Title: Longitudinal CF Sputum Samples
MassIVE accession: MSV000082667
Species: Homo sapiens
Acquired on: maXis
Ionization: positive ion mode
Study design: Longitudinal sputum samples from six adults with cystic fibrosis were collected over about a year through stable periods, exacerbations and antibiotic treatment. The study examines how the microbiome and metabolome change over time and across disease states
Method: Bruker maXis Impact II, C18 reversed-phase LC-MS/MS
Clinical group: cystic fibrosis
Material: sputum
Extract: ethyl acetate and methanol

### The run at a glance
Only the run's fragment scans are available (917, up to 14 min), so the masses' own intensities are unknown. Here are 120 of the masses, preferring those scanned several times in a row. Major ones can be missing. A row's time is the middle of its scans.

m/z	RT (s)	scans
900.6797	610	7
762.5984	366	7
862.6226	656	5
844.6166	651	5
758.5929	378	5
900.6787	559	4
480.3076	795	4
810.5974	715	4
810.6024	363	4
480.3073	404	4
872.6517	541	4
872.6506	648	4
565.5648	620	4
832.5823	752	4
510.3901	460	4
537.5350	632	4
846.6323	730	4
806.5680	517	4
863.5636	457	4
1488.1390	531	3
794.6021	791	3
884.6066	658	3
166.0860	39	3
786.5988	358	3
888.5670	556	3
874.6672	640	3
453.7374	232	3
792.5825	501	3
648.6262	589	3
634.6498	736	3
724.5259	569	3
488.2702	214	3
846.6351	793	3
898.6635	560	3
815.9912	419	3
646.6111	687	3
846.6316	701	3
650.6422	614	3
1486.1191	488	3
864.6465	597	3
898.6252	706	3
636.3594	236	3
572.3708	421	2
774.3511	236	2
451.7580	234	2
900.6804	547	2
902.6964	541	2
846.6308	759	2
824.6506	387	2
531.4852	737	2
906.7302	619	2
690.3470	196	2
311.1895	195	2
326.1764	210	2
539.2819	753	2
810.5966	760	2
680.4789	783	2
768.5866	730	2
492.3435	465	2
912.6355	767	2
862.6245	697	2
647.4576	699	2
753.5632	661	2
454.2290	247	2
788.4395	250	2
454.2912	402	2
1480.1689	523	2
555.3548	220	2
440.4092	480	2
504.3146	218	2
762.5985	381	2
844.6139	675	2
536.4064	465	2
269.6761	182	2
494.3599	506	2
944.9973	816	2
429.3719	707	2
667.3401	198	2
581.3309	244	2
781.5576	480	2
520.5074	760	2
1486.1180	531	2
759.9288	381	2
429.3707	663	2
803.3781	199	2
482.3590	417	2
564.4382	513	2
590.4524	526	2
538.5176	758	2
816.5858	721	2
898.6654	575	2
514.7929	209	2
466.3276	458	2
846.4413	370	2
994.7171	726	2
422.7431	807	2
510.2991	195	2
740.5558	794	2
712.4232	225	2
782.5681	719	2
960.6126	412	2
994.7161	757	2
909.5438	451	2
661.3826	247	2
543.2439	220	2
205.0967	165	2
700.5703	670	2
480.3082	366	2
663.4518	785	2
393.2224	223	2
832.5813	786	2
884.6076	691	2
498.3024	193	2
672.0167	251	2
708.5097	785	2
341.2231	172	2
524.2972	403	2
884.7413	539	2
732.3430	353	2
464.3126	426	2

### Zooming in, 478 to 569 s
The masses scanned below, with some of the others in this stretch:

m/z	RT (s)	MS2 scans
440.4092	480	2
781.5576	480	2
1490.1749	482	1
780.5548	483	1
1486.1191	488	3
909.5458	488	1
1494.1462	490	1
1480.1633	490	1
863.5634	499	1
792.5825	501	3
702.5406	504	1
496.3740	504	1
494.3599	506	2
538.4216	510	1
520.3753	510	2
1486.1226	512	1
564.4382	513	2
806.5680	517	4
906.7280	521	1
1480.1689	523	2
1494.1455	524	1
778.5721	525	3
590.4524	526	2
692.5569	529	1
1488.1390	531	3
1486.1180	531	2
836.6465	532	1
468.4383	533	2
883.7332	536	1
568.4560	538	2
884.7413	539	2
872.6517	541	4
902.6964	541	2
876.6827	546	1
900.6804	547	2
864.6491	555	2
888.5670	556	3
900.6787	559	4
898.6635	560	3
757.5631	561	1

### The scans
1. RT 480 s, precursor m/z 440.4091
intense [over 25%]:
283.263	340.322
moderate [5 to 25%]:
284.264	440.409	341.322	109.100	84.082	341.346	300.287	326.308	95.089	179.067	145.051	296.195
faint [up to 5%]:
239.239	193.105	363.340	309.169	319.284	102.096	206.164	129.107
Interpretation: Best ion formula, uncertain: C27H54NO3+. A better scan would help confirm this.
Assigned peaks:
283.263 C18H35O2+ loss of C9H19NO
340.322 C21H42NO2+ loss of C6H12O
341.322 C25H41+
440.409 C27H54NO3+ precursor

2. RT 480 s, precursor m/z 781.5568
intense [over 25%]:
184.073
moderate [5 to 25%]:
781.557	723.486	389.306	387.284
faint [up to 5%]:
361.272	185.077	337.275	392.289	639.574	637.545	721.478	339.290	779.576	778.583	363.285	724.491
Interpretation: Probably PC 36:5, C44H78NO8P, as [M+H]+. What was isolated is the M+1 isotope of that ion.

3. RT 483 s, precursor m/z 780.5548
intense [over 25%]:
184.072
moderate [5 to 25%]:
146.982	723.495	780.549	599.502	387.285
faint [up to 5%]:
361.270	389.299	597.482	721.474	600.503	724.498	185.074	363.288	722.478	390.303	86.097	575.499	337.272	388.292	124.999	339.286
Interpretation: Best ion formula, uncertain: C42H80NNaO8P+. Likely class: Glycerophospholipids.
Assigned peaks:
146.982 C2H5NaO4P+
361.270 C21H38NaO3+
387.285 C23H40NaO3+
721.474 C39H71NaO8P+ loss of C3H9N
780.549 C42H80NNaO8P+ precursor

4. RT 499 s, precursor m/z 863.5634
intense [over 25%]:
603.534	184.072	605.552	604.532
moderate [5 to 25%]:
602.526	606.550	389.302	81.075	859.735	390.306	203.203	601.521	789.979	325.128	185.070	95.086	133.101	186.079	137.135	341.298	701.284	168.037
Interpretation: Low-mass fragments fit 133.101 C10H13+, 95.086 C7H11+.

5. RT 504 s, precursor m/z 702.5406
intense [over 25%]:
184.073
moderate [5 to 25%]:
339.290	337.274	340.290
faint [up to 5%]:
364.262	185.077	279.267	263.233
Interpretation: Ion formula C39H77NO7P+; adduct and structure open. Likely class: Glycerophospholipids.
Assigned peaks:
337.274 C21H37O3+
339.290 C21H39O3+

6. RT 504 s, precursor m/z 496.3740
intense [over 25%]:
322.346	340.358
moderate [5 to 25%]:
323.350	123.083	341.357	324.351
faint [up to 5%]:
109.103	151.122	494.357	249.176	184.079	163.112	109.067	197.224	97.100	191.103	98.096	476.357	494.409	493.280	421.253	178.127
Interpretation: Likely formula C25H54NO6P ([M+H]+, ion C25H55NO6P+). Likely class: Glycerophospholipids. A better scan would help confirm this.
Assigned peaks:
322.346 C22H44N+
340.358 C22H46NO+ loss of C3H9O5P

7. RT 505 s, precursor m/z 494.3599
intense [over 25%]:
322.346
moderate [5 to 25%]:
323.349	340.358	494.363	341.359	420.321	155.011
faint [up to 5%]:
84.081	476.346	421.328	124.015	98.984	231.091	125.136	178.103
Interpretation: C25H52NO6P, seen as [M+H]+: LPE O-20:1. Class: ether lysophosphatidylethanolamine.
Assigned peaks:
322.346 C22H44N+ loss of C3H9O6P
340.358 C22H46NO+ loss of C3H7O5P
420.321 C22H47NO4P+ loss of C3H6O2
476.346 C25H51NO5P+ loss of H2O
494.363 C25H53NO6P+ precursor

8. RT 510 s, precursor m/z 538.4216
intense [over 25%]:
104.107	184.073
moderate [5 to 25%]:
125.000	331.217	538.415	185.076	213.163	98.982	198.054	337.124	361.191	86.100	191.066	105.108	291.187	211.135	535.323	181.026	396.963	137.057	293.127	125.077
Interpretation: Tentatively the lipid LPC O-20:0 (C28H60NO6P, [M+H]+).
Assigned peaks:
104.107 C5H14NO+
125.000 C2H6O4P+
181.026 C5H10O5P+
213.163 C16H21+

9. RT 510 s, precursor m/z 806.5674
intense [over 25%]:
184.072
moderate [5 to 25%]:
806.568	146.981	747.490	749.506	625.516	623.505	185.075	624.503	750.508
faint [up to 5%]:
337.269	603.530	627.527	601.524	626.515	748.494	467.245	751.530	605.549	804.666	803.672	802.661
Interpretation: Likely formula C46H80NO8P ([M+H]+, ion C46H81NO8P+). Likely class: Glycerophospholipids.
Assigned peaks:
603.530 C39H71O4+
747.490 C43H72O8P+ loss of C3H9N
749.506 C43H74O8P+ loss of C3H7N
806.568 C46H81NO8P+ precursor

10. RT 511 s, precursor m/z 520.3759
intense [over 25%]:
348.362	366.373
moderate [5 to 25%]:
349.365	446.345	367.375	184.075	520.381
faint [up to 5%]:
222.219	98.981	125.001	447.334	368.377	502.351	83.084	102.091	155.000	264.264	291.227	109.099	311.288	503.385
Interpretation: Probably LPE O-22:2, C27H54NO6P, as [M+H]+.
Assigned peaks:
348.362 C24H46N+ loss of C3H9O6P
366.373 C24H48NO+ loss of C3H7O5P
520.381 C27H55NO6P+ precursor

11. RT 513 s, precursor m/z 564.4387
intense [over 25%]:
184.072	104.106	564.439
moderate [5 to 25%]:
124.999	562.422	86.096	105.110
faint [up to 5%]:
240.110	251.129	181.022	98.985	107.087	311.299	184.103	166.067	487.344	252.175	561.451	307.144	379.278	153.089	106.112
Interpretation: Tentatively the lipid LPC O-22:1 (C30H62NO6P, [M+H]+).
Assigned peaks:
86.096 C5H12N+
104.106 C5H14NO+
124.999 C2H6O4P+
564.439 C30H63NO6P+ precursor

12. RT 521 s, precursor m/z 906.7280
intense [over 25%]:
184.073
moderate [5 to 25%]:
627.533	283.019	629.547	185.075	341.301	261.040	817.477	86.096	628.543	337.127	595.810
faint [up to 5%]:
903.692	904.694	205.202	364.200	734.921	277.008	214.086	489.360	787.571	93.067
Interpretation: Probably PC O-46:5, C54H100NO7P, as [M+H]+.
Assigned peaks:
86.096 C5H12N+
627.533 C41H71O4+
628.543 C37H75NO4P+
629.547 C41H73O4+

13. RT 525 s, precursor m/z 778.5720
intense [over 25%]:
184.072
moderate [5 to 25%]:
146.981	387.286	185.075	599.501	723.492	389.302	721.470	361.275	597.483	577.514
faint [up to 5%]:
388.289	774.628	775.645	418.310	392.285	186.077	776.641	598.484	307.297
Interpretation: Likely formula C45H80NO7P ([M+H]+, ion C45H81NO7P+).
Assigned peaks:
389.302 C25H41O3+
577.514 C37H69O4+
599.501 C39H67O4+ loss of C6H14NO3P

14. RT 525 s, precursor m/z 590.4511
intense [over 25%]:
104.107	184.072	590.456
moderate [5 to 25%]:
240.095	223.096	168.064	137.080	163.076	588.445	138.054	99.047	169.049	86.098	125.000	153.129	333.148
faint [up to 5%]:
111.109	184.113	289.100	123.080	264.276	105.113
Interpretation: Likely formula C32H64NO6P ([M+H]+, ion C32H65NO6P+). Likely class: Glycerophospholipids.
Assigned peaks:
104.107 C5H14NO+
123.080 C8H11O+
125.000 C2H6O4P+
138.054 C7H8NO2+
163.076 C10H11O2+
184.113 C13H14N+
590.456 C32H65NO6P+ precursor

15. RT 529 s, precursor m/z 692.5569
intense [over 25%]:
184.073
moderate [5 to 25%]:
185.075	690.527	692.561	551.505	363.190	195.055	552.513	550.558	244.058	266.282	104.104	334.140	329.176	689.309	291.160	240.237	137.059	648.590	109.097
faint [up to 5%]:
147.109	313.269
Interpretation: ether phosphatidylcholine; PC O-30:0; C38H78NO7P; [M+H]+. Sum composition; the individual chains are not resolved.
Assigned peaks:
137.059 C8H9O2+
244.058 C6H15NO7P+
291.160 C17H23O4+
363.190 C17H32O6P+
551.505 C35H67O4+
692.561 C38H79NO7P+ precursor

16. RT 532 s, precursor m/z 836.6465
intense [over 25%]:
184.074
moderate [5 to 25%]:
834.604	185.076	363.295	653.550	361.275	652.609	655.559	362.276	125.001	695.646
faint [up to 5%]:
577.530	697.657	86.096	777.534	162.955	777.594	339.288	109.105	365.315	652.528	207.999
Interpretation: Best ion formula, uncertain: C49H91NO7P+. Likely class: Glycerophospholipids.
Assigned peaks:
86.096 C5H12N+
695.646 C44H88O3P+ loss of C5H3NO4

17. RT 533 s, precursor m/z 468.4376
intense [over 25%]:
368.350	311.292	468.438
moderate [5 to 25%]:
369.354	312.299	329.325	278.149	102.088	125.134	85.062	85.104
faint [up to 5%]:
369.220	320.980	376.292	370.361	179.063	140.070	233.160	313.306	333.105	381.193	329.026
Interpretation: Tentatively CCCCCCCCCCCCCCCCCC(=O)OCCN1C(C)(C)CC(O)CC1(C)C or a related isomer (C29H57NO3, [M+H]+). Likely class: Fatty Acyls. A better scan would help confirm this.
Assigned peaks:
140.070 C7H10NO2+
311.292 C20H39O2+ loss of C9H19NO
368.350 C23H46NO2+ loss of C6H12O
468.438 C29H58NO3+ precursor

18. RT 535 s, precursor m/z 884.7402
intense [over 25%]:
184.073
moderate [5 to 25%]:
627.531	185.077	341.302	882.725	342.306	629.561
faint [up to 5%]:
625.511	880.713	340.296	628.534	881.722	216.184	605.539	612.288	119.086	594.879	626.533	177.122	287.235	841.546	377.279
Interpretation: Lipid: PC O-44:2 (C52H102NO7P, [M+H]+).
Assigned peaks:
341.302 C21H41O3+
625.511 C34H74O7P+
629.561 C38H78O4P+

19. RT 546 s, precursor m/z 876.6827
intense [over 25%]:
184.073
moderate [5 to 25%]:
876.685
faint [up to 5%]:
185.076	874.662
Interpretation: Lipid: PC O-44:6 (C52H94NO7P, [M+H]+). Only the total of carbons and double bonds is known.

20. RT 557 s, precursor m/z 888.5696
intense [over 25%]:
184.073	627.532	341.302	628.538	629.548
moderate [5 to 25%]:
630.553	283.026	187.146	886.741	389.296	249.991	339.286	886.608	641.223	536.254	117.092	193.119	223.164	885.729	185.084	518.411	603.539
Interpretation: Best ion formula, uncertain: C50H83NO10P+.
Assigned peaks:
117.092 C6H13O2+
627.532 C41H71O4+
628.538 C37H75NO4P+
629.548 C41H73O4+

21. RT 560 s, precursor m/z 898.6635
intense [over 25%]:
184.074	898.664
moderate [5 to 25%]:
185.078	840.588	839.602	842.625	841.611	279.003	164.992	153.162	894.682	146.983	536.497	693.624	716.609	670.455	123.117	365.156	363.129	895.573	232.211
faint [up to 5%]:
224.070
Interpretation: Tentatively the lipid PC O-46:9 (C54H92NO7P, [M+H]+). A better scan would help confirm this.
Assigned peaks:
123.117 C9H15+
146.983 C4H4O4P+
224.070 C14H10NO2+
279.003 C12H8O6P+
670.455 C40H65NO5P+
840.588 C50H83NO7P+ loss of C4H10
841.611 C51H86O7P+ loss of C3H7N
898.664 C54H93NO7P+ precursor

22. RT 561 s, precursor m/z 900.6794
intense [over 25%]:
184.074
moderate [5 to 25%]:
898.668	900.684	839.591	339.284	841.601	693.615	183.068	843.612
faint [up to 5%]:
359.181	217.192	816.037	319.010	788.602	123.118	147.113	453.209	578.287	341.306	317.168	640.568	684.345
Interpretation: Best ion formula, uncertain: C54H95NO7P+. A better scan would help confirm this.
Assigned peaks:
359.181 C28H23+
900.684 C54H95NO7P+ precursor

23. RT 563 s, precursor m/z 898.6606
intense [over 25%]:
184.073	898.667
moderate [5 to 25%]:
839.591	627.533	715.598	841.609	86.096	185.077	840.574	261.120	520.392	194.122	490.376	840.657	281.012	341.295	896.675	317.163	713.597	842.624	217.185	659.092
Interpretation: Tentatively the lipid PC O-46:9 (C54H92NO7P, [M+H]+). A better scan would help confirm this.
Assigned peaks:
86.096 C5H12N+
520.392 C31H55NO3P+
627.533 C41H71O4+
839.591 C51H84O7P+ loss of C3H9N
840.657 C52H91NO5P+ loss of C2H2O2
841.609 C51H86O7P+ loss of C3H7N
898.667 C54H93NO7P+ precursor

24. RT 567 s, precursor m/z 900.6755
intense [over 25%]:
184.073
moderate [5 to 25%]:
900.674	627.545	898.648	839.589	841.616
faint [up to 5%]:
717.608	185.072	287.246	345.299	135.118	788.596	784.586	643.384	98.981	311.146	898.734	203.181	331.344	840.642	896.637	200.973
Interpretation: Tentatively the lipid PC O-46:8 (C54H94NO7P, [M+H]+). A better scan would help confirm this.
Assigned peaks:
345.299 C20H41O4+
900.674 C54H95NO7P+ precursor

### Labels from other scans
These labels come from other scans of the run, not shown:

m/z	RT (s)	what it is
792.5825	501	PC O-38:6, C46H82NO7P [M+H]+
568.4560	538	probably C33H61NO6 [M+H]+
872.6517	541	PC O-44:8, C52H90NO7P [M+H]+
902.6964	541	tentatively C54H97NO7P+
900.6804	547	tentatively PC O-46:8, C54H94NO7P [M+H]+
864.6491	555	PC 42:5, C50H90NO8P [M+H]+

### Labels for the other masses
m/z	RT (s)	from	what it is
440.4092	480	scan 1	tentatively C27H54NO3+
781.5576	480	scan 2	perhaps an isotope peak of C44H79NO8P+
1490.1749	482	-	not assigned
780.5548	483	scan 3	tentatively C42H80NNaO8P+
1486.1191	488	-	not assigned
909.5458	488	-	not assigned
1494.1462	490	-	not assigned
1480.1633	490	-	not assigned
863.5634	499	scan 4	not assigned
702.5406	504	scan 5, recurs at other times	C39H77NO7P+ (perhaps background, or a peak's tail)
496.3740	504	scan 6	probably C25H54NO6P [M+H]+
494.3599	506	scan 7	putatively LPE O-20:1, C25H52NO6P [M+H]+
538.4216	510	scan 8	tentatively LPC O-20:0, C28H60NO6P [M+H]+
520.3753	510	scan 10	likely LPE O-22:2, C27H54NO6P [M+H]+
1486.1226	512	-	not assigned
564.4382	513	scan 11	tentatively LPC O-22:1, C30H62NO6P [M+H]+
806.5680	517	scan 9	probably C46H80NO8P [M+H]+
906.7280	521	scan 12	likely PC O-46:5, C54H100NO7P [M+H]+
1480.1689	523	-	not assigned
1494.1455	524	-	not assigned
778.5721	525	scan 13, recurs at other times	probably C45H80NO7P [M+H]+ (perhaps background, or a peak's tail)
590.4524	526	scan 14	probably C32H64NO6P [M+H]+
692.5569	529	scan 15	PC O-30:0, C38H78NO7P [M+H]+
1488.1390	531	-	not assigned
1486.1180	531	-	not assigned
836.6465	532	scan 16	tentatively C49H91NO7P+
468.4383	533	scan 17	tentatively CCCCCCCCCCCCCCCCCC(=O)OCCN1C(C)(C)CC(O)CC1(C)C or an isomer, C29H57NO3 [M+H]+, usually a lab contaminant
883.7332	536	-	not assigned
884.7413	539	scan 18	PC O-44:2, C52H102NO7P [M+H]+
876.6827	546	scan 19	PC O-44:6, C52H94NO7P [M+H]+
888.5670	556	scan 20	tentatively C50H83NO10P+
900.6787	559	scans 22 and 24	tentatively PC O-46:8, C54H94NO7P [M+H]+
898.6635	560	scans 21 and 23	tentatively PC O-46:9, C54H92NO7P [M+H]+
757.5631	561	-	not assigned